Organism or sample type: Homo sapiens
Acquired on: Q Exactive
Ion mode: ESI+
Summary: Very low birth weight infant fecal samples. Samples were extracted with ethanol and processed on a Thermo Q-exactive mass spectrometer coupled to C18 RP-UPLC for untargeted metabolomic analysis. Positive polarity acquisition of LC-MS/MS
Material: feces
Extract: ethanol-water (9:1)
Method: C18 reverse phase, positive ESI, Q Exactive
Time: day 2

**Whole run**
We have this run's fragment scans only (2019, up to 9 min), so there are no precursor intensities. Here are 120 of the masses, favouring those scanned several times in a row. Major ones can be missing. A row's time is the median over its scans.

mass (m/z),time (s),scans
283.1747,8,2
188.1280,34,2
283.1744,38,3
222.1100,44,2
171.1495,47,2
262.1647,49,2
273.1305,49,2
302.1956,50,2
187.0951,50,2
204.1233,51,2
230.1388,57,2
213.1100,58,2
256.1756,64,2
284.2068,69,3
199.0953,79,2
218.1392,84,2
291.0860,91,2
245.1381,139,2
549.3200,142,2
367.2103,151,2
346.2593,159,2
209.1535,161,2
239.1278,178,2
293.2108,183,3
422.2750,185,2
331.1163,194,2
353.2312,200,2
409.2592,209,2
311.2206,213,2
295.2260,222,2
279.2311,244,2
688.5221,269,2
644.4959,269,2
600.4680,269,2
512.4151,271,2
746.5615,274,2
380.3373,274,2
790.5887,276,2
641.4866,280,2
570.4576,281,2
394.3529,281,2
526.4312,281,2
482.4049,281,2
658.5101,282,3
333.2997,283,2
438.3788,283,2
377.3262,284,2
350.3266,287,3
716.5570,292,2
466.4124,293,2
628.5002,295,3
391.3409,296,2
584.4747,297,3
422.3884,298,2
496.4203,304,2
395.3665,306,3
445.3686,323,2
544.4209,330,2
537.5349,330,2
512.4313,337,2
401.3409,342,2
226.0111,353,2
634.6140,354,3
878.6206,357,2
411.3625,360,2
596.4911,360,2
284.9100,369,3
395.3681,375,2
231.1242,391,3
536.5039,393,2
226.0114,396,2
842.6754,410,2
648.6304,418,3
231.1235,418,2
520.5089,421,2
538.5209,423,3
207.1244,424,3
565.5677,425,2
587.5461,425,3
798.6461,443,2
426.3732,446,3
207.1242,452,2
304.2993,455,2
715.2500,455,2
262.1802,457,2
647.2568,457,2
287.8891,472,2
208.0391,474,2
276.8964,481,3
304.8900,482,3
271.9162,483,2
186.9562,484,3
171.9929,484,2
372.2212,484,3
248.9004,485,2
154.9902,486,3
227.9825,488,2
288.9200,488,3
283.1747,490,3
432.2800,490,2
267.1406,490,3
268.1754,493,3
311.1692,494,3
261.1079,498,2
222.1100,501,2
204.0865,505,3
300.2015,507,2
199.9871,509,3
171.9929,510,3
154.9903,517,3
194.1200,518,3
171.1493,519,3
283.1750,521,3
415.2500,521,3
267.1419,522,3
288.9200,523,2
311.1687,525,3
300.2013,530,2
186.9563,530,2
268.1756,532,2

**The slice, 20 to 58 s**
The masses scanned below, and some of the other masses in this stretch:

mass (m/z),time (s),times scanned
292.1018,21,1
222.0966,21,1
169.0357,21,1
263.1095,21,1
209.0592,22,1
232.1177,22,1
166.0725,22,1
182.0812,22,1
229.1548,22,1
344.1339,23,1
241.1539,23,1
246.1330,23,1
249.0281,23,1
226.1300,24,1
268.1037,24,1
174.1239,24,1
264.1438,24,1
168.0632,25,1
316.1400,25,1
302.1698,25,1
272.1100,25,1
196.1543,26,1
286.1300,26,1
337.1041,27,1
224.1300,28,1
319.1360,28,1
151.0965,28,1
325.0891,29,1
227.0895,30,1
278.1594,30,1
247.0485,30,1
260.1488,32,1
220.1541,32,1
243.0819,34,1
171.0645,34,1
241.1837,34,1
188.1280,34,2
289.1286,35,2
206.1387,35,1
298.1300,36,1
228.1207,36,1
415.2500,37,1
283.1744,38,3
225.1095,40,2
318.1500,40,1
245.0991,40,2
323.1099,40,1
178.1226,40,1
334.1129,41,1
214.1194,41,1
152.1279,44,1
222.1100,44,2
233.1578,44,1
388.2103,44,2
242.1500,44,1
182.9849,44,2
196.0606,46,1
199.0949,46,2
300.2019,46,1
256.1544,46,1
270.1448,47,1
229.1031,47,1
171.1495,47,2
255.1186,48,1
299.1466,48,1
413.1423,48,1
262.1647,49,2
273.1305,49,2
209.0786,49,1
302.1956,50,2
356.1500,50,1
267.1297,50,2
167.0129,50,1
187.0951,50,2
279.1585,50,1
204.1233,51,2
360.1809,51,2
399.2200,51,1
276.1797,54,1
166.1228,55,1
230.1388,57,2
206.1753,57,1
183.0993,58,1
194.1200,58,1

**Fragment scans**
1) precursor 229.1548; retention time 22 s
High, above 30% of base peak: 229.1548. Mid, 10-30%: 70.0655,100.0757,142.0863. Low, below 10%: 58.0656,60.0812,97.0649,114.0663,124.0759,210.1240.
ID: Tentatively Tmap, CC(C(=O)N1CCCC1C(=O)[O-])[N+](C)(C)C (C11H21N2O3, [M]+).
Peaks:
  58.0656 C3H8N+
  60.0812 C3H10N+
  70.0655 C4H8N+
  97.0649 C6H9O+
  100.0757 C5H10NO+
  124.0759 C7H10NO+
  142.0863 C7H12NO2+ loss of C4H9NO
  229.1548 C11H21N2O3+ (precursor)
Structure candidates for C11H20N2O3 [M]+, most likely first:
  Tmap, CC(C(=O)N1CCCC1C(=O)[O-])[N+](C)(C)C (65%)
  something else (35%)

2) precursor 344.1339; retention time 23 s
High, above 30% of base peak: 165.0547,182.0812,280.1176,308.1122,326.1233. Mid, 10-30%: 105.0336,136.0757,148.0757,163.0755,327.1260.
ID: Likely formula C15H21NO8 ([M+H]+, ion C15H22NO8+).
Peaks:
  105.0336 C7H5O+
  136.0757 C8H10NO+
  148.0757 C9H10NO+
  163.0755 C10H11O2+
  165.0547 C9H9O3+
  182.0812 C9H12NO3+
  280.1176 C14H18NO5+ loss of CH2O2 + H2O
  308.1122 C15H18NO6+ loss of 2 H2O
  326.1233 C15H20NO7+ loss of H2O
Structure candidates for C15H21NO8 [M+H]+, most likely first:
  N-(1-deoxy-fructopyranos-1-yl)-tyrosine betaine, O=C(O)C(Cc1ccc(O)cc1)NCC1(O)OCC(O)C(O)C1O (18%)
  N-Fructosyl tyrosine, O=C(O)C(Cc1ccc(O)cc1)NCC1(O)OC(CO)C(O)C1O (17%)
  O=C(O)C(Cc1ccc(O)cc1)NCC(=O)C(O)C(O)C(O)CO (3%)
  something else (62%)

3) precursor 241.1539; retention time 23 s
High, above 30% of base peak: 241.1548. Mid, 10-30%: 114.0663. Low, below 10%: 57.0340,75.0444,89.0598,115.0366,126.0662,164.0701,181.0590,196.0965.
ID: Best ion formula, uncertain: C12H21N2O3+. A better scan would help confirm this.

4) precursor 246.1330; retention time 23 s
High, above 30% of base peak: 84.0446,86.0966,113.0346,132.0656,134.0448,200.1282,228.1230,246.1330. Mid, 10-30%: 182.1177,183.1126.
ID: Likely formula C11H19NO5 ([M+H]+, ion C11H20NO5+). Class: Carboxylic acids and derivatives.
Peaks:
  84.0446 C4H6NO+
  86.0966 C5H12N+
  132.0656 C5H10NO3+
  134.0448 C4H8NO4+
  182.1177 C10H16NO2+ loss of CH2O2 + H2O
  200.1282 C10H18NO3+ loss of CH2O2
  228.1230 C11H18NO4+ loss of H2O
  246.1330 C11H20NO5+ (precursor)

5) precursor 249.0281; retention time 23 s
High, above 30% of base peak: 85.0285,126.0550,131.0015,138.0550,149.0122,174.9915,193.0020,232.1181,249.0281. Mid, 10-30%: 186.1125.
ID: By mass alone: 85.0285 C4H5O2+.

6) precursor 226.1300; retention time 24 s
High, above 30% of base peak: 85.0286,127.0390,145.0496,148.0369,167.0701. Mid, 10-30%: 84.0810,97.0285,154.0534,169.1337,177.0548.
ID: Likely formula C8H16O6 ([M+NH4]+, ion C8H20NO6+).
Peaks:
  85.0286 C4H5O2+
  97.0285 C5H5O2+
  127.0390 C6H7O3+
  145.0496 C6H9O4+
Structure candidates for C8H16O6 [M+NH4]+, most likely first:
  Eleutheroside C, CCOC1OC(CO)C(O)C(O)C1O (49%)
  something else (51%)

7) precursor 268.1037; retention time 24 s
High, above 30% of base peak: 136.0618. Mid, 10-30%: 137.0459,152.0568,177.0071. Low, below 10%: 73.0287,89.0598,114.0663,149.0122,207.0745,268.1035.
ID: Tentatively Adenosine, Nc1ncnc2c1ncn2C1OC(CO)C(O)C1O (C10H13N5O4, [M+H]+). Class: Purine nucleosides.
Peaks:
  73.0287 C3H5O2+
  89.0598 C4H9O2+
  114.0663 C4H8N3O+
  136.0618 C5H6N5+
  137.0459 C5H5N4O+
  152.0568 C5H6N5O+
  268.1035 C10H14N5O4+ (precursor)
Structure candidates for C10H13N5O4 [M+H]+, most likely first:
  Adenosine, Nc1ncnc2c1ncn2C1OC(CO)C(O)C1O (64%)
  something else (36%)

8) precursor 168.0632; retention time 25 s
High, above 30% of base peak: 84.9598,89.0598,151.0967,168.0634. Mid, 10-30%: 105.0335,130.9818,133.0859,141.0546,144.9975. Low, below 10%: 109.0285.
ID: By mass alone: 89.0598 C4H9O2+. Commonly read as 89.0598 (polyethylene glycol unit), though other structures fit.

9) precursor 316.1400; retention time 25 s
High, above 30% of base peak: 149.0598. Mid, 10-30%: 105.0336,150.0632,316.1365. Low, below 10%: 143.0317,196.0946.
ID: No confident match or formula.

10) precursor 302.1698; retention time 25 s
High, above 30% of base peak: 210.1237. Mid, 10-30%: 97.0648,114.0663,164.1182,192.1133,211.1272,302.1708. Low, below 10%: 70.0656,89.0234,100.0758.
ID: Best ion formula, uncertain: C13H24N3O5+. A better scan would help confirm this.
Peaks:
  97.0648 C6H9O+
  114.0663 C4H8N3O+
  164.1182 C9H14N3+
  192.1133 C10H14N3O+
  210.1237 C10H16N3O2+ loss of C3H8O3
  302.1708 C13H24N3O5+ (precursor)
Structure candidates for C13H23N3O5 [M+H]+, most likely first:
  Pro-Val-Ser, CC(C)C(NC(=O)C1CCCN1)C(=O)NC(CO)C(=O)O (31%)
  something else (69%)

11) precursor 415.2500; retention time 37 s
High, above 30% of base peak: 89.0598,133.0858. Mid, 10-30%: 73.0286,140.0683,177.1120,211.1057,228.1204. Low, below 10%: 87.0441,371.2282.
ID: By mass alone: 89.0598 C4H9O2+, 87.0441 C4H7O2+, 73.0286 C3H5O2+. Commonly read as 89.0598 (polyethylene glycol unit), though other structures fit.

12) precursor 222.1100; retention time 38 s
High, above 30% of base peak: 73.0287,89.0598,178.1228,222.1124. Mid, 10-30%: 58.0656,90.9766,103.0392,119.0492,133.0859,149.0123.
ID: Likely formula C12H15NO3 ([M+H]+, ion C12H16NO3+).
Peaks:
  58.0656 C3H8N+
  73.0287 C3H5O2+
  103.0392 C4H7O3+
  119.0492 C8H7O+
  178.1228 C11H16NO+ loss of CO2
  222.1124 C12H16NO3+ (precursor)

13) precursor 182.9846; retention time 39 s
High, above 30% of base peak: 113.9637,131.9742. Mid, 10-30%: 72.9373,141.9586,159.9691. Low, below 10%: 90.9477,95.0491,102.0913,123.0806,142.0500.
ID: Likely inorganic or metal-containing ion.

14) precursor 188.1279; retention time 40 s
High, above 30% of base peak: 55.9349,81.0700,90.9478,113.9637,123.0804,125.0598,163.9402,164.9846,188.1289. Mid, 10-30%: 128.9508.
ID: Likely formula C9H14O3 ([M+NH4]+, ion C9H18NO3+).
Peaks:
  81.0700 C6H9+
  123.0804 C8H11O+
  125.0598 C7H9O2+
  188.1289 C9H18NO3+ (precursor)

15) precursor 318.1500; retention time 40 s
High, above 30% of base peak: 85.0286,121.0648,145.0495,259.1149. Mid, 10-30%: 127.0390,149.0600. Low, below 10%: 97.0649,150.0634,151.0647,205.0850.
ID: By mass alone: 85.0286 C4H5O2+.

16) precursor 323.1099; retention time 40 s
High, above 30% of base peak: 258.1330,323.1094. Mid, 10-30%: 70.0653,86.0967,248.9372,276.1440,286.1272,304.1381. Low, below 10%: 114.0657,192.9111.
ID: By mass alone: 114.0657 C4H8N3O+, 86.0967 C5H12N+, 70.0653 C4H8N+. Commonly read as 86.0967 (leucine or isoleucine immonium), 70.0653 (proline immonium), though other structures fit.

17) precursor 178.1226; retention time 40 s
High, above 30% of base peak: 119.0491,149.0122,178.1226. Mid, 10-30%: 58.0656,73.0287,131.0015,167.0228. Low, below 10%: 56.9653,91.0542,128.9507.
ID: [M]+ of C11H16NO; a weak lead is trimethyl(phenacyl)azanium, C[N+](C)(C)CC(=O)c1ccccc1 or something close to it.

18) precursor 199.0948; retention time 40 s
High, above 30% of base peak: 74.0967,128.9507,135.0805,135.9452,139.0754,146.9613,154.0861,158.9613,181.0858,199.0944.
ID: Not annotated.

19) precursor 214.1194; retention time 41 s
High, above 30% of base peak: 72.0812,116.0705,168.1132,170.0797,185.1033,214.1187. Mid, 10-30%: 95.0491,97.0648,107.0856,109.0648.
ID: Likely formula C9H15N3O3 ([M+H]+, ion C9H16N3O3+).
Peaks:
  72.0812 C4H10N+
  95.0491 C6H7O+
  97.0648 C6H9O+
  107.0856 C8H11+
  109.0648 C7H9O+
  116.0705 C5H10NO2+ loss of C4H6N2O
  168.1132 C8H14N3O+ loss of CH2O2
  214.1187 C9H16N3O3+ (precursor)

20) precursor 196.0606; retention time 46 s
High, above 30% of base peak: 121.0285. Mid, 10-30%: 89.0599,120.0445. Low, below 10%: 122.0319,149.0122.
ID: Likely formula C9H9NO4 ([M+H]+, ion C9H10NO4+). Class: Benzene and substituted derivatives.
Peaks:
  120.0445 C7H6NO+ loss of C2H4O3
  121.0285 C7H5O2+ loss of C2H5NO2
Structure candidates for C9H9NO4 [M+H]+, most likely first:
  Salicyluric acid, O=C(O)CNC(=O)c1ccccc1O (9%)
  4-Hydroxyhippuric acid, O=C(O)CNC(=O)c1ccc(O)cc1 (5%)
  m-Hydroxyhippuric acid, O=C(O)CNC(=O)c1cccc(O)c1 (4%)
  something else (82%)

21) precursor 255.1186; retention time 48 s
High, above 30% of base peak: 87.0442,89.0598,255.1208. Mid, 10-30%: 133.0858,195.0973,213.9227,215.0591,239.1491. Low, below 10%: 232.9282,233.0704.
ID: Best ion formula, uncertain: C11H20NaO5+. A better scan would help confirm this.
Peaks:
  87.0442 C4H7O2+
  89.0598 C4H9O2+
  133.0858 C6H13O3+
  255.1208 C11H20NaO5+ (precursor)

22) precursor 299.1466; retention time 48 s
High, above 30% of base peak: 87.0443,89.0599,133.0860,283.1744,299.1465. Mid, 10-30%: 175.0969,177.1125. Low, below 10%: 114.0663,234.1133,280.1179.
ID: Best ion formula, uncertain: C13H24NaO6+. A better scan would help confirm this.
Peaks:
  87.0443 C4H7O2+
  89.0599 C4H9O2+
  133.0860 C6H13O3+
  175.0969 C8H15O4+
  177.1125 C8H17O4+
  299.1465 C13H24NaO6+ (precursor)

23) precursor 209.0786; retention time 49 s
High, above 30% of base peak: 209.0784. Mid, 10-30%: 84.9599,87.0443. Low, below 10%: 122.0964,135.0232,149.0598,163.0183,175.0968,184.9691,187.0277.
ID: Best ion formula, uncertain: C9H14NaO4+.

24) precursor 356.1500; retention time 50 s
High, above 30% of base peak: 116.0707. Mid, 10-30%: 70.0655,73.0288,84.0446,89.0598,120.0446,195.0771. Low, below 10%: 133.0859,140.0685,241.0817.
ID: Best ion formula, uncertain: C20H22NO5+. Another ion of the same compound would help confirm this.
Peaks:
  70.0655 C4H8N+
  73.0288 C3H5O2+
  84.0446 C4H6NO+
  116.0707 C5H10NO2+
  120.0446 C7H6NO+

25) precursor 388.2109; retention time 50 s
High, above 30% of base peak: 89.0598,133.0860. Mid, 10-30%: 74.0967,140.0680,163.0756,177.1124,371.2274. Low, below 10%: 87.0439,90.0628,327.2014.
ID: Best ion formula, uncertain: C22H30NO5+.
Peaks:
  74.0967 C4H12N+
  87.0439 C4H7O2+
  163.0756 C10H11O2+

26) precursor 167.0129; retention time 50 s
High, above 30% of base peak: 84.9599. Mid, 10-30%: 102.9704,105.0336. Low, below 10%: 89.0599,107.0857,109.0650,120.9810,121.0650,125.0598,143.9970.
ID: Likely inorganic or metal-containing ion.

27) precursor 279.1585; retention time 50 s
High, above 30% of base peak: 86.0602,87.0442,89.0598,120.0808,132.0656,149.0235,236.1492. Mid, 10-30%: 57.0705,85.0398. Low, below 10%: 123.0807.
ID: By mass alone: 120.0808 C8H10N+, 89.0598 C4H9O2+, 87.0442 C4H7O2+, 86.0602 C4H8NO+, 85.0398 C3H5N2O+, 57.0705 C4H9+. Commonly read as 120.0808 (phenylalanine immonium), 89.0598 (polyethylene glycol unit), though other structures fit.

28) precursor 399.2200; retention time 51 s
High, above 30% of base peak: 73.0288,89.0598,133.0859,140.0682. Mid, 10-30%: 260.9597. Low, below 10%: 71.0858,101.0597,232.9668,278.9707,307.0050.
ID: Likely formula C17H34O10 ([M+H]+, ion C17H35O10+). A better scan would help confirm this.
Peaks:
  71.0858 C5H11+
  73.0288 C3H5O2+
  89.0598 C4H9O2+
  101.0597 C5H9O2+
  133.0859 C6H13O3+
Structure candidates for C17H34O10 [M+H]+, most likely first:
  O=COCCOCCOCCOCCOCCOCCOCCOCCO (in silico) (12%)
  O=C(O)CCOCCOCCOCCOCCOCCOCCOCCO (11%)
  something else (77%)

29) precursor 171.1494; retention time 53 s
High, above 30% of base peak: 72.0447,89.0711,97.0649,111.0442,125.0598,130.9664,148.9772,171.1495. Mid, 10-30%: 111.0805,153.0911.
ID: Best ion formula, uncertain: C9H19N2O+. A better scan would help confirm this. Some main peaks are unassigned, so the spectrum may be mixed.

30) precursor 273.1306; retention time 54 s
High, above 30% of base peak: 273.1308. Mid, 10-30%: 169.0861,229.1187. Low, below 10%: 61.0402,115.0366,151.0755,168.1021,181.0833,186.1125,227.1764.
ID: The ion is C11H22NaO6+. A better scan would help confirm this.
Peaks:
  115.0366 C3H8NaO3+
  151.0755 C9H11O2+
  169.0861 C9H13O3+
  181.0833 C8H14NaO3+ loss of C3H8O3
  273.1308 C11H22NaO6+ (precursor)

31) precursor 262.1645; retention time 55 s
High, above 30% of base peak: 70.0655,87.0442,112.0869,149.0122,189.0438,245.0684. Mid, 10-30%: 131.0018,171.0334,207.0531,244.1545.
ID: The ion is C12H24NO5+. A better scan would help confirm this.

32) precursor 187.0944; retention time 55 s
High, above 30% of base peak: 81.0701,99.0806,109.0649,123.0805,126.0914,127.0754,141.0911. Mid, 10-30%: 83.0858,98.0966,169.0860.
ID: Not annotated.

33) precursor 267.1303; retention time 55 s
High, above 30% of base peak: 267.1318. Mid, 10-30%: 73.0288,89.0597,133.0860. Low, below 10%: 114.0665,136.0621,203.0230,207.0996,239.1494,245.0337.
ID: By mass alone: 89.0597 C4H9O2+, 73.0288 C3H5O2+. Commonly read as 89.0597 (polyethylene glycol unit), though other structures fit.

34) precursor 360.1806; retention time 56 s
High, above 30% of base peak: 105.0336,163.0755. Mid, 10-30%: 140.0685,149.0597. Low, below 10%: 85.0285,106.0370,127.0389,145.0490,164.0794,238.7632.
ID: Tentatively Di(propylene glycol) dibenzoate, CC(COCC(C)OC(=O)c1ccccc1)OC(=O)c1ccccc1 (C20H22O5, [M+NH4]+).
Peaks:
  85.0285 C4H5O2+
  105.0336 C7H5O+
  127.0389 C6H7O3+
  149.0597 C9H9O2+
  163.0755 C10H11O2+
Structure candidates for C20H22O5 [M+NH4]+, most likely first:
  Di(propylene glycol) dibenzoate, CC(COCC(C)OC(=O)c1ccccc1)OC(=O)c1ccccc1 (61%)
  2-(2-benzoyloxypropoxy)propyl benzoate, CC(COC(=O)c1ccccc1)OCC(C)OC(=O)c1ccccc1 (14%)
  2-(1-benzoyloxypropan-2-yloxy)propyl benzoate, CC(COC(=O)c1ccccc1)OC(C)COC(=O)c1ccccc1 (6%)
  3-(3-benzoyloxypropoxy)propyl benzoate, O=C(OCCCOCCCOC(=O)c1ccccc1)c1ccccc1 (4%)
  something else (15%)

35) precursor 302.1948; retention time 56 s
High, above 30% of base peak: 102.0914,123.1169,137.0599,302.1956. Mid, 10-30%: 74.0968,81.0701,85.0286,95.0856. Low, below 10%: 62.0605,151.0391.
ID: Likely formula C15H27NO5 ([M+H]+, ion C15H28NO5+). A better scan would help confirm this.
Peaks:
  62.0605 C2H8NO+
  74.0968 C4H12N+
  81.0701 C6H9+
  85.0286 C4H5O2+
  95.0856 C7H11+
  102.0914 C5H12NO+
  123.1169 C9H15+
  137.0599 C8H9O2+
  151.0391 C8H7O3+
  302.1956 C15H28NO5+ (precursor)
Structure candidates for C15H27NO5 [M+H]+, most likely first:
  CC1(C)CC(OC(=O)CCC(=O)O)CC(C)(C)N1CCO (37%)
  something else (63%)

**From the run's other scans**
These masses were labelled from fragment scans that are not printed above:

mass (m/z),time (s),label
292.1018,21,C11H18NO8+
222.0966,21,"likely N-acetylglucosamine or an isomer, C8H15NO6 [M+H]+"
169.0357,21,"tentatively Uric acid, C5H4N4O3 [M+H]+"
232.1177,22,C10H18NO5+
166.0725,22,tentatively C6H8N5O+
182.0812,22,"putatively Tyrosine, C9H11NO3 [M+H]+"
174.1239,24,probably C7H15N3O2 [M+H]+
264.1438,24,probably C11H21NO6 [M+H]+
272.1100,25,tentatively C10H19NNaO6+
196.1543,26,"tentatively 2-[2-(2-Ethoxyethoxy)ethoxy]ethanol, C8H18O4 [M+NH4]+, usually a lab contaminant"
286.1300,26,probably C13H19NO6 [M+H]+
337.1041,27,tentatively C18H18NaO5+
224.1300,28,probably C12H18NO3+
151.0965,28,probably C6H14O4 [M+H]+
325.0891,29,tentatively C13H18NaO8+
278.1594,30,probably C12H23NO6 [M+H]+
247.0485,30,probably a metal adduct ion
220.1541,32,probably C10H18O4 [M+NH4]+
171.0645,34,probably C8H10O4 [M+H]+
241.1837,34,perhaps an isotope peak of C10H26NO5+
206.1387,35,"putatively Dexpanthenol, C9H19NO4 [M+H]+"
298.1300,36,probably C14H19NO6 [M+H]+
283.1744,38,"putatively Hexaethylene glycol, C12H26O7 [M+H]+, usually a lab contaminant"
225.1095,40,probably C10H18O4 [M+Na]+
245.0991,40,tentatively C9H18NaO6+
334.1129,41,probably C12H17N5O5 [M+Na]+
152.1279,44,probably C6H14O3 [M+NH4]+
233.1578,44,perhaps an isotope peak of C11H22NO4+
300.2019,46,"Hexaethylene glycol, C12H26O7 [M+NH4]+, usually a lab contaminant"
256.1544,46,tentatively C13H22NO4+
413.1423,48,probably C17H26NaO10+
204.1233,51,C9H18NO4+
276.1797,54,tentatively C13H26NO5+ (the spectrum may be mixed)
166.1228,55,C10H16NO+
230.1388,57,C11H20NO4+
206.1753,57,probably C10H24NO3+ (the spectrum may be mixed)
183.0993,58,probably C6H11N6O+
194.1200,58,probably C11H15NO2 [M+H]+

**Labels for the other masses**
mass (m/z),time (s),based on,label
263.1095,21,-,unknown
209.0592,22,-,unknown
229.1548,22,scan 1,"tentatively Tmap, C11H21N2O3 [M]+"
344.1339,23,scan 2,probably C15H21NO8 [M+H]+
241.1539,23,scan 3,tentatively C12H21N2O3+
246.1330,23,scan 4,probably C11H19NO5 [M+H]+
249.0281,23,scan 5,unknown
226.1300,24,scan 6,probably C8H16O6 [M+NH4]+
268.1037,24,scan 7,"tentatively Adenosine, C10H13N5O4 [M+H]+"
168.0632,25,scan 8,unknown
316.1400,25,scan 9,unknown
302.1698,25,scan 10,tentatively C13H24N3O5+
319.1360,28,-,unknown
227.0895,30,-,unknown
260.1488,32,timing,probably [M+H-H2O]+ of the molecule that gives 278.1594 (C12H23NO6)
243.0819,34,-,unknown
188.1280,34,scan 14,probably C9H14O3 [M+NH4]+
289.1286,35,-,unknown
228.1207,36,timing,probably [M+Na]+ of the molecule that gives 206.1387 (putatively Dexpanthenol)
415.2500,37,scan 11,unknown
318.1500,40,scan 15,unknown
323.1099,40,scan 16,unknown
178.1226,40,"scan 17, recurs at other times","tentatively trimethyl(phenacyl)azanium or an isomer, C11H16NO [M]+ (perhaps background, or a peak's tail)"
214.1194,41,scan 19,probably C9H15N3O3 [M+H]+
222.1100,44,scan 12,probably C12H15NO3 [M+H]+
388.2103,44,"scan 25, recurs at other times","tentatively C22H30NO5+ (perhaps background, or a peak's tail)"
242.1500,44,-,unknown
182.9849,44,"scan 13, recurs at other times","probably an inorganic or metal-containing ion (perhaps background, or a peak's tail)"
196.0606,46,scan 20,probably C9H9NO4 [M+H]+
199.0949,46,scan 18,unknown
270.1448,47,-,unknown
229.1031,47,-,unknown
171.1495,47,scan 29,tentatively C9H19N2O+ (the spectrum may be mixed)
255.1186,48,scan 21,tentatively C11H20NaO5+
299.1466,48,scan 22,tentatively C13H24NaO6+
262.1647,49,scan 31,probably C12H24NO5+
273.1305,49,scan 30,probably C11H22NaO6+
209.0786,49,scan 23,tentatively C9H14NaO4+
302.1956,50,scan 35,probably C15H27NO5 [M+H]+
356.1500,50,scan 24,tentatively C20H22NO5+
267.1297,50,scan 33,unknown
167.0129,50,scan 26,probably an inorganic or metal-containing ion
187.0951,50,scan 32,unknown
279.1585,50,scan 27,unknown
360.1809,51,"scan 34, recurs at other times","tentatively Di(propylene glycol) dibenzoate, C20H22O5 [M+NH4]+, usually a lab contaminant (perhaps background, or a peak's tail)"
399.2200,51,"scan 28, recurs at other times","probably C17H34O10 [M+H]+ (perhaps background, or a peak's tail)"

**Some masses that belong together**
- At 30 s, 2 masses probably come from one molecule, C12H23NO6: 278.1594 [M+H]+ and 260.1488 [M+H-H2O]+.
- At 35 s, 2 masses probably come from one molecule, putatively Dexpanthenol (C9H19NO4): 206.1387 [M+H]+ and 228.1207 [M+Na]+.